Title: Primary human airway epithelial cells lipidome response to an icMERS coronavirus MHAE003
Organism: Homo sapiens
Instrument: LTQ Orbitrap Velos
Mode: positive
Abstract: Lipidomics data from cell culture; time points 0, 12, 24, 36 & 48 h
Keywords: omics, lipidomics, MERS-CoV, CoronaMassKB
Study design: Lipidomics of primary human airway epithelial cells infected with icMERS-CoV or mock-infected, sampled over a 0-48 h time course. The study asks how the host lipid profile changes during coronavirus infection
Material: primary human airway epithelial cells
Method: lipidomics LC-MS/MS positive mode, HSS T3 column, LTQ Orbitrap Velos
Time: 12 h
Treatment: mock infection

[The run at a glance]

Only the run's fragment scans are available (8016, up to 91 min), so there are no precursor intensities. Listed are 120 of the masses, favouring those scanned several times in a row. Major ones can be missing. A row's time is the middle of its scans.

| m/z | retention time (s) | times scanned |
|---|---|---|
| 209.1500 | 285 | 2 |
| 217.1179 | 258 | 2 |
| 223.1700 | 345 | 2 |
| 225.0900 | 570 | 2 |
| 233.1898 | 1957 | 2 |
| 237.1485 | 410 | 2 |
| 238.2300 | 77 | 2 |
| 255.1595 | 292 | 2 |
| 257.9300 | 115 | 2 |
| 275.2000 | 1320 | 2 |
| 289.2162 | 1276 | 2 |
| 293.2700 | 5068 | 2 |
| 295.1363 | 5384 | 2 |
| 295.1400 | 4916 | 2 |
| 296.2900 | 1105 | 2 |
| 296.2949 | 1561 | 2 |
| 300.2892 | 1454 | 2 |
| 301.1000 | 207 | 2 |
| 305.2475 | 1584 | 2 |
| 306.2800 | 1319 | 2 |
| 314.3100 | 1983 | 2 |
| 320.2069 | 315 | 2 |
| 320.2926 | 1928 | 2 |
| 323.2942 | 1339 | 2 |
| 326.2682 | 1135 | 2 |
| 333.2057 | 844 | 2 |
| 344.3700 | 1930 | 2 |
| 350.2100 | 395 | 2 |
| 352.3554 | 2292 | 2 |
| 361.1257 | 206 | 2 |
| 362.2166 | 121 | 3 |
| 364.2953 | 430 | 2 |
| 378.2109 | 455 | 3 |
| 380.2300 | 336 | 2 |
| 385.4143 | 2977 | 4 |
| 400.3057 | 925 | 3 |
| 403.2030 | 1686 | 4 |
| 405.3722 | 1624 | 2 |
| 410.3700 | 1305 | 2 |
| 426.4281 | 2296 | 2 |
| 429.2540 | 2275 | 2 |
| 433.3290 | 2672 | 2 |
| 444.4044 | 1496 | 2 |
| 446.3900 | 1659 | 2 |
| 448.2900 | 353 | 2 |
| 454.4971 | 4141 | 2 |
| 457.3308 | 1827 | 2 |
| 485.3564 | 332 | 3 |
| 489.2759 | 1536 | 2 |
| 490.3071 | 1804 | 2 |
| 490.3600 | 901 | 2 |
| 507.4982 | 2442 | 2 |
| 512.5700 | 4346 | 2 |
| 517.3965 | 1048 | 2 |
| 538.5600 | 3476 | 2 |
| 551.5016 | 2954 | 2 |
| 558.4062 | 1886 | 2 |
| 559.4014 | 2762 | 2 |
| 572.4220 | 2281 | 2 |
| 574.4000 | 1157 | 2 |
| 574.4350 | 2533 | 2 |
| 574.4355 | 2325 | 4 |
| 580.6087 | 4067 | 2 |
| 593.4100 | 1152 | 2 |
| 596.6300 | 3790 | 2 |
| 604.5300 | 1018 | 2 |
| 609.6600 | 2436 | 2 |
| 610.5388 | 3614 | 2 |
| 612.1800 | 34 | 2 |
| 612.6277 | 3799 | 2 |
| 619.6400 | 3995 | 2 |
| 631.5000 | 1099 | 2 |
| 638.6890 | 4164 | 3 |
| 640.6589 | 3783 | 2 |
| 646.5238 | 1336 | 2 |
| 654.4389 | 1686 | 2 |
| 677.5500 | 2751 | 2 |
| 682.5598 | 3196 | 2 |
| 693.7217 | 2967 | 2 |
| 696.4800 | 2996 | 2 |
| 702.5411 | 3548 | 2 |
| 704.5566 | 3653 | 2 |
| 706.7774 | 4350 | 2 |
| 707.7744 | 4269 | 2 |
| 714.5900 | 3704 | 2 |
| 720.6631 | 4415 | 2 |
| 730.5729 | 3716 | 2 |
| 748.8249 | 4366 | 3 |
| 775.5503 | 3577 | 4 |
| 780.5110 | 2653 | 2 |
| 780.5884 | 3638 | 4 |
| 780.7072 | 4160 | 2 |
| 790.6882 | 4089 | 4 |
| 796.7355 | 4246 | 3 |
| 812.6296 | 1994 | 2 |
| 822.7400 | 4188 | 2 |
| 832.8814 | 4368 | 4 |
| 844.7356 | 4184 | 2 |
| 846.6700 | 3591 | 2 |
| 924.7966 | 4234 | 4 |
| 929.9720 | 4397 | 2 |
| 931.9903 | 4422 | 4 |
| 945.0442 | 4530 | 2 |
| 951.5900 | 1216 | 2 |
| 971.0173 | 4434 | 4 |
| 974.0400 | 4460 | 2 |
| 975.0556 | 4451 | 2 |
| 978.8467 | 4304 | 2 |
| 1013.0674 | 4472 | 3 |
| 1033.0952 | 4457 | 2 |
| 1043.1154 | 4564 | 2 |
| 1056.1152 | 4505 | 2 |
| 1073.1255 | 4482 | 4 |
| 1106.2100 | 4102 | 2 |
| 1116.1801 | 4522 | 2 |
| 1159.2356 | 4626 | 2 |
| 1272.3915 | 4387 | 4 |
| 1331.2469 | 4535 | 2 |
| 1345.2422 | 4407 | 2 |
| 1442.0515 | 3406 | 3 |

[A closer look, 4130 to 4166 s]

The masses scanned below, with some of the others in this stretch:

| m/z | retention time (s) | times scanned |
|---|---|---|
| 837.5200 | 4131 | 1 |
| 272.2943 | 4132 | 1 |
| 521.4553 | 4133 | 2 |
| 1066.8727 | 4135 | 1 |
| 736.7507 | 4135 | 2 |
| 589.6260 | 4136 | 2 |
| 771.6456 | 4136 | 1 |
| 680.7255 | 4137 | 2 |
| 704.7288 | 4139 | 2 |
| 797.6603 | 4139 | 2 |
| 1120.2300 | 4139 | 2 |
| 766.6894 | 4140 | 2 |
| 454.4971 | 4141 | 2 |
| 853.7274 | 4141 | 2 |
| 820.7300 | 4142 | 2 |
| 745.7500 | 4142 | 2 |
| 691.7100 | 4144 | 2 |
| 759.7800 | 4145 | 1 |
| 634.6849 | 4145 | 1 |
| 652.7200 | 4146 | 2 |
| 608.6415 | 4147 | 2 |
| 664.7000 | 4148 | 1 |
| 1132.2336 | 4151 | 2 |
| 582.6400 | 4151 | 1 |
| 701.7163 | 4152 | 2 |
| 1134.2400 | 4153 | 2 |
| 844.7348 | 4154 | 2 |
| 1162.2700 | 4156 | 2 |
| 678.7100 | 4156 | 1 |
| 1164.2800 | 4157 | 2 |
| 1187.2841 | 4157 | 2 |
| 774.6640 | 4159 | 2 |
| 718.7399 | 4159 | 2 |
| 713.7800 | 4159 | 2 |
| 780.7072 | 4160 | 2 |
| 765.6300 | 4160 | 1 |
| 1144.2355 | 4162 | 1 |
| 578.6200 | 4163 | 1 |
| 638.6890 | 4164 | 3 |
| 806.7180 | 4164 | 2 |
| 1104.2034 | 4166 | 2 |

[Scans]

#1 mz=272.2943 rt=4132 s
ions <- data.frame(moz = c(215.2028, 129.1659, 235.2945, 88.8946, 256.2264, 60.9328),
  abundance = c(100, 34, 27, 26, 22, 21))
Best ion formula, uncertain: C17H38NO+. Much of the strong signal is not assigned to this ion.

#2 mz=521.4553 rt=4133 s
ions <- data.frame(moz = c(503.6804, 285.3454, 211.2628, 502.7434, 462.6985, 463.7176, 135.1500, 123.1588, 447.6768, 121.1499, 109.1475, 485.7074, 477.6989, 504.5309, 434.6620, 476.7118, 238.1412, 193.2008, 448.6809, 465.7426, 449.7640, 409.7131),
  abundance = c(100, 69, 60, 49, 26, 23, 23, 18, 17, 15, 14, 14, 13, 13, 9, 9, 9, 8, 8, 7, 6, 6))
The ion is C33H61O4+. This scan alone may not settle the call.

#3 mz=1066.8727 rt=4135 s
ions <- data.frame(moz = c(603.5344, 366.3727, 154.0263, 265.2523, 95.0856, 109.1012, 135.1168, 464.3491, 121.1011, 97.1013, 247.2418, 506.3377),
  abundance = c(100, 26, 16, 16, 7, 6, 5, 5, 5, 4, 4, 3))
Small ions: 135.1168 C10H15+, 109.1012 C8H13+, 95.0856 C7H11+.

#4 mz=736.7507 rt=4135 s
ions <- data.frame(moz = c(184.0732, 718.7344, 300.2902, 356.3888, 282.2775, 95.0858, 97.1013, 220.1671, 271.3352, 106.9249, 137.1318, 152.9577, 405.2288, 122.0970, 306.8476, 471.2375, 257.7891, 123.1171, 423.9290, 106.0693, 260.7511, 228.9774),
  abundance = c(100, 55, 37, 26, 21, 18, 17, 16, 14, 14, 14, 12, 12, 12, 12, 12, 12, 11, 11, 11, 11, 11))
Small ions: 137.1318 C10H17+, 123.1171 C9H15+, 122.0970 C8H12N+, 97.1013 C7H13+, 95.0858 C7H11+.

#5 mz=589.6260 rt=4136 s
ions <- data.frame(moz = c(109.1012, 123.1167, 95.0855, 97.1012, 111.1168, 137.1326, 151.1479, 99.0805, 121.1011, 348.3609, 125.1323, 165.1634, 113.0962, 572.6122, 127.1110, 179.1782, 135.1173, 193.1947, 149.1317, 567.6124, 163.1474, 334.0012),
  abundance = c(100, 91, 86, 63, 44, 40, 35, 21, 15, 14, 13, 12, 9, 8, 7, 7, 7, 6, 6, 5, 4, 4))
Formula candidates: C41H81O+ 0.76. The first would be C41H80O as [M+H]+. If C41H81O+: peaks explained: 193.1947 C14H25+, 179.1782 C13H23+, 165.1634 C12H21+, 163.1474 C12H19+, 151.1479 C11H19+, 149.1317 C11H17+, 137.1326 C10H17+, 135.1173 C10H15+, 127.1110 C8H15O+, 125.1323 C9H17+, 123.1167 C9H15+, 121.1011 C9H13+, 113.0962 C7H13O+, 111.1168 C8H15+, 109.1012 C8H13+, 99.0805 C6H11O+, 97.1012 C7H13+, 95.0855 C7H11+.

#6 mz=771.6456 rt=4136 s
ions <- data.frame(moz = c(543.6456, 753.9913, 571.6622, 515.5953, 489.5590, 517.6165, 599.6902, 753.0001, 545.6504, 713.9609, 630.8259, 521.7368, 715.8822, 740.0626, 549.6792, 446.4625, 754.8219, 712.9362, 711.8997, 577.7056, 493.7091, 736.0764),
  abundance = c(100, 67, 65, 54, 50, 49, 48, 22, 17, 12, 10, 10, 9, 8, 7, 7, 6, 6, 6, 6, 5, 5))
The ion is C47H88NaO6+. This scan alone may not settle the call.

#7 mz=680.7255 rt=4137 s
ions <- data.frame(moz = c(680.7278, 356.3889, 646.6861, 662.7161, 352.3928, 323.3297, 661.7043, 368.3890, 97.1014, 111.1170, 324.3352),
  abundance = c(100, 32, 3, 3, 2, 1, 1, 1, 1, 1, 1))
Likely inorganic or metal-containing ion. This scan alone may not settle the call.

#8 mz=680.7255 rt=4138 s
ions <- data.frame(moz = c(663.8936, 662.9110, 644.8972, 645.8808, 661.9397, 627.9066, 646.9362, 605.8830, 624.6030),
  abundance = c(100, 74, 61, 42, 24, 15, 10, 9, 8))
Likely inorganic or metal-containing ion.

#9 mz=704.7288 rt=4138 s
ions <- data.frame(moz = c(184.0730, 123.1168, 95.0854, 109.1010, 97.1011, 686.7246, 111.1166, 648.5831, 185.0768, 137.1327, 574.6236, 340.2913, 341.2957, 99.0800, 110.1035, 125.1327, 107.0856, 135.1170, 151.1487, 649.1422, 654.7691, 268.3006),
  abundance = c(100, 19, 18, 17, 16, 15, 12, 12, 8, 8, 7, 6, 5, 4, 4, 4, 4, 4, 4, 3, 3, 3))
Small ions: 137.1327 C10H17+, 123.1168 C9H15+, 111.1166 C8H15+, 109.1010 C8H13+, 97.1011 C7H13+, 95.0854 C7H11+.

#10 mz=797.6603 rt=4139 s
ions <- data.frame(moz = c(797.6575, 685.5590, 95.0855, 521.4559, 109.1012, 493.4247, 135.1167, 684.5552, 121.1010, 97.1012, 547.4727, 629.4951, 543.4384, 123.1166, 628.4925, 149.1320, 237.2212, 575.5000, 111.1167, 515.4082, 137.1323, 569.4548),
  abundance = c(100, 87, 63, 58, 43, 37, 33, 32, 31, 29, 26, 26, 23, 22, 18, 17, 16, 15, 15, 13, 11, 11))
The ion is C49H90NaO6+. Likely class: Glycerolipids.
Annotated peaks:
- 95.0855 C7H11+
- 97.1012 C7H13+
- 109.1012 C8H13+
- 111.1167 C8H15+
- 121.1010 C9H13+
- 123.1166 C9H15+
- 135.1167 C10H15+
- 137.1323 C10H17+
- 149.1320 C11H17+
- 237.2212 C16H29O+
- 569.4548 C35H62NaO4+
- 797.6575 C49H90NaO6+ (precursor)

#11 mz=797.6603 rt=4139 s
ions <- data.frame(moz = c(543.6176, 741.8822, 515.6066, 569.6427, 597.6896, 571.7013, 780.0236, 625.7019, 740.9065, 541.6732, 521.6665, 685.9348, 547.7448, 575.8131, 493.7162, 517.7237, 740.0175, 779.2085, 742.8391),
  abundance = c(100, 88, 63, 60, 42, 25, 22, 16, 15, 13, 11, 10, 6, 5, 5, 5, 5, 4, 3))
Best ion formula, uncertain: C49H90NaO6+. This scan alone may not settle the call.

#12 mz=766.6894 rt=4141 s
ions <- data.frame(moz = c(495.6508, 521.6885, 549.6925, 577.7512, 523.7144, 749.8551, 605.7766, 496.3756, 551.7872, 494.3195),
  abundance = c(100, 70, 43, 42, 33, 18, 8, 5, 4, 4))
Best ion formula, uncertain: C47H92NO6+.

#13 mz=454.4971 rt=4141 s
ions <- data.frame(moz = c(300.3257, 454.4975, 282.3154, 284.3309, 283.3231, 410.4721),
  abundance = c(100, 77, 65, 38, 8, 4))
Ion C30H64NO+, likely [M]+ of C30H64NO; structure open.
Annotated peaks:
- 282.3154 C19H40N+
- 284.3309 C19H42N+
- 300.3257 C19H42NO+
- 454.4975 C30H64NO+ (precursor)

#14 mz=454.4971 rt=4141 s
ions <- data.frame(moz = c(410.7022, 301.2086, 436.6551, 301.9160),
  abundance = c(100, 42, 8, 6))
Best ion formula, uncertain: C30H64NO+.

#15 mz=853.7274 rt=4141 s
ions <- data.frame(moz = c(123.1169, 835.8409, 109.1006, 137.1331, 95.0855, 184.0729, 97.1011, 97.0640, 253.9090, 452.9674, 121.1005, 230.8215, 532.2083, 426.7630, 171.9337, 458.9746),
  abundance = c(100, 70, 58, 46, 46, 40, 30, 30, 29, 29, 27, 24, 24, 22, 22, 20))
Small ions: 137.1331 C10H17+, 123.1169 C9H15+, 121.1005 C9H13+, 109.1006 C8H13+, 97.1011 C7H13+, 95.0855 C7H11+.

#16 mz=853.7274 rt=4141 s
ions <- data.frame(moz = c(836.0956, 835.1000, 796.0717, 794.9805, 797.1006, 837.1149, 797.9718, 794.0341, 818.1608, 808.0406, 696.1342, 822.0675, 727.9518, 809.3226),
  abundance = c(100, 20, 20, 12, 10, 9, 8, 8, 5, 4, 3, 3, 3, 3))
Best ion formula, uncertain: C55H97O6+. This scan alone may not settle the call.

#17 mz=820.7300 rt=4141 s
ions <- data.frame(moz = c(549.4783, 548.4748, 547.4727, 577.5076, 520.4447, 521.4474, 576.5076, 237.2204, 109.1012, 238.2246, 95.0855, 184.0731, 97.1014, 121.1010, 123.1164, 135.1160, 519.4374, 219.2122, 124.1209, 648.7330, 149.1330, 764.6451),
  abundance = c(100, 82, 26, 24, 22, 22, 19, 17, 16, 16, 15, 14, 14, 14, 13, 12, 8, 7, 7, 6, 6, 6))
The ion is C51H98NO6+. Likely class: Glycerolipids.
Annotated peaks:
- 95.0855 C7H11+
- 97.1014 C7H13+
- 109.1012 C8H13+
- 121.1010 C9H13+
- 123.1164 C9H15+
- 135.1160 C10H15+
- 149.1330 C11H17+
- 219.2122 C16H27+
- 237.2204 C16H29O+
- 519.4374 C33H59O4+
- 520.4447 C33H60O4+•
- 521.4474 C32H59NO4+•
- 547.4727 C35H63O4+
- 549.4783 C34H63NO4+•
- 576.5076 C37H68O4+•
- 577.5076 C36H67NO4+•

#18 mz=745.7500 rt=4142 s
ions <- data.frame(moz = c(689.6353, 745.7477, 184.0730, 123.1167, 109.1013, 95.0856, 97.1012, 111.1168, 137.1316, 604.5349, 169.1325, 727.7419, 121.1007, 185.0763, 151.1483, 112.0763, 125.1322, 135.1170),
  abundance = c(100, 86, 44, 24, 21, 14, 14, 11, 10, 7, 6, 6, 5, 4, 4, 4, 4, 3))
Small ions: 123.1167 C9H15+, 111.1168 C8H15+, 109.1013 C8H13+, 97.1012 C7H13+, 95.0856 C7H11+.

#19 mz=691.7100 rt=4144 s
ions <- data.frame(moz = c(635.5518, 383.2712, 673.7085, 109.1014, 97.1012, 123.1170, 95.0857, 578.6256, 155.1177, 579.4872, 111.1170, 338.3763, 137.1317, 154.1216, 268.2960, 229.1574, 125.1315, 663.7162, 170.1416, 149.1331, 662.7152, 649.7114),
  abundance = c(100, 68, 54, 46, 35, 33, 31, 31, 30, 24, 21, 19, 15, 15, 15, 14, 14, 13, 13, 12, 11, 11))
Precursor loses CO to 663.7162. Small ions: 149.1331 C11H17+, 125.1315 C9H17+, 123.1170 C9H15+, 111.1170 C8H15+, 109.1014 C8H13+, 97.1012 C7H13+, 95.0857 C7H11+.

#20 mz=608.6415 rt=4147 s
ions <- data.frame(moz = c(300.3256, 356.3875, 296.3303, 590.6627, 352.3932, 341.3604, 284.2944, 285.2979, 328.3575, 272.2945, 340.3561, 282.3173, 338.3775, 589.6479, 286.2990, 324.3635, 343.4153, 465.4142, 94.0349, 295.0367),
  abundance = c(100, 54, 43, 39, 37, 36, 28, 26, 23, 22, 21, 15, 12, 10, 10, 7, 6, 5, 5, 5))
Likely inorganic or metal-containing ion. This scan alone may not settle the call.

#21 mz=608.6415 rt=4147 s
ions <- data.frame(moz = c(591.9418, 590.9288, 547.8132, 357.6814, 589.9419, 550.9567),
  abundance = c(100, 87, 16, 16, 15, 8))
Likely inorganic or metal-containing ion. This scan alone may not settle the call.

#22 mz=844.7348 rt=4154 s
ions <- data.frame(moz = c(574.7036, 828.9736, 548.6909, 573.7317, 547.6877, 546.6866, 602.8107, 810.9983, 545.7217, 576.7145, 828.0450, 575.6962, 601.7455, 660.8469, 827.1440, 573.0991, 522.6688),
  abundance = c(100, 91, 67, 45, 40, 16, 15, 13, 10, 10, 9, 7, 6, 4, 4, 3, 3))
The ion is C53H98NO6+. This scan alone may not settle the call.

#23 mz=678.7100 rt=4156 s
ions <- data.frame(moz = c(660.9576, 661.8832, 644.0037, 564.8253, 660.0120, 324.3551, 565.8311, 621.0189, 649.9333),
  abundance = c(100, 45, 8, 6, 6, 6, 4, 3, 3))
Best ion formula, uncertain: C45H92NO2+. This scan alone may not settle the call.

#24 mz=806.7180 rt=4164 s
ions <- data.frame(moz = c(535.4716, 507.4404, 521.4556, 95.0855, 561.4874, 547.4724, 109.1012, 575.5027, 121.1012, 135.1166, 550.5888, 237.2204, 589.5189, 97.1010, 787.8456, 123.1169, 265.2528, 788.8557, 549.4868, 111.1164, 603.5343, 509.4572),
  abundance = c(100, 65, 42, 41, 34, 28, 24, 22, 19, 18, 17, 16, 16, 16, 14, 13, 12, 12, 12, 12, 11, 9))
triacylglycerol; TG 47:2; C50H92O6; [M+NH4]+.
Annotated peaks:
- 95.0855 C7H11+
- 97.1010 C7H13+
- 109.1012 C8H13+
- 111.1164 C8H15+
- 121.1012 C9H13+
- 123.1169 C9H15+
- 135.1166 C10H15+
- 237.2204 C16H29O+
- 265.2528 C18H33O+
- 507.4404 C32H59O4+
- 509.4572 C32H61O4+
- 521.4556 C33H61O4+
- 535.4716 C34H63O4+
- 547.4724 C35H63O4+
- 549.4868 C35H65O4+
- 550.5888 C37H76NO+
- 561.4874 C36H65O4+
- 575.5027 C37H67O4+
- 589.5189 C38H69O4+
- 603.5343 C39H71O4+

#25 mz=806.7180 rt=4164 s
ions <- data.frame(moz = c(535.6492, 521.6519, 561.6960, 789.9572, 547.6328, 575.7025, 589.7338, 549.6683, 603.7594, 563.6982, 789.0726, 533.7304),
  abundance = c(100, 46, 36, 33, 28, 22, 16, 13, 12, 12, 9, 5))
The ion is C50H96NO6+. This scan alone may not settle the call.

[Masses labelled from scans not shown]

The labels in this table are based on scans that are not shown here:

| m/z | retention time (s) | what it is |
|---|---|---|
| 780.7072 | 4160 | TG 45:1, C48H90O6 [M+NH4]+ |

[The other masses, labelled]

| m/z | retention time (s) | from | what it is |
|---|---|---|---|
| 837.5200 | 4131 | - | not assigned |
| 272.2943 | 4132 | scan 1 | tentatively C17H38NO+ (the spectrum may be mixed) |
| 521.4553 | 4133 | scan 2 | probably C33H61O4+ |
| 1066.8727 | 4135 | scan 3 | not assigned |
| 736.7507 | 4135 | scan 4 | not assigned |
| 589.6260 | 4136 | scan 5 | not assigned |
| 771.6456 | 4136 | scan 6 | probably C47H88NaO6+ |
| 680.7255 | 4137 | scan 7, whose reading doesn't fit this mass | not assigned |
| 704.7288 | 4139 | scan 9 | not assigned |
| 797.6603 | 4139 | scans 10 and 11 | C49H90NaO6+ |
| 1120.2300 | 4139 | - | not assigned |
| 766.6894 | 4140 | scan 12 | tentatively C47H92NO6+ |
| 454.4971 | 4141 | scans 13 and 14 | probably C30H64NO [M]+ |
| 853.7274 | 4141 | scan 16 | tentatively C55H97O6+ |
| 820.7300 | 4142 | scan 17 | C51H98NO6+ |
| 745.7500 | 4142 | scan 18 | not assigned |
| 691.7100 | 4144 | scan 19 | not assigned |
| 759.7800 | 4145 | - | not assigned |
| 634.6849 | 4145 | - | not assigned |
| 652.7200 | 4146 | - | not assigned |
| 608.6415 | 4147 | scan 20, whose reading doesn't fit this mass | not assigned |
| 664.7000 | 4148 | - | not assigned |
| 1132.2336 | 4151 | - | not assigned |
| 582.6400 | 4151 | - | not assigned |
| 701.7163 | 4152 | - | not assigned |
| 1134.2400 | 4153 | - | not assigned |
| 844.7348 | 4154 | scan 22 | probably C53H98NO6+ |
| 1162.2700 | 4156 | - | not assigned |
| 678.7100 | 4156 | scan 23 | tentatively C45H92NO2+ |
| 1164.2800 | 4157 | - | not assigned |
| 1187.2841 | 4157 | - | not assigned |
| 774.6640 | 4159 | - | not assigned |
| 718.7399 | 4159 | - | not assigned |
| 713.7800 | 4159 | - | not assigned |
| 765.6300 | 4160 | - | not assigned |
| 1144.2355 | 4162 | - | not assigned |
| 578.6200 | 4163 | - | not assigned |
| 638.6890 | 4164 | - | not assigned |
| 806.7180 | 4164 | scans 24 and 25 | TG 47:2, C50H92O6 [M+NH4]+ |
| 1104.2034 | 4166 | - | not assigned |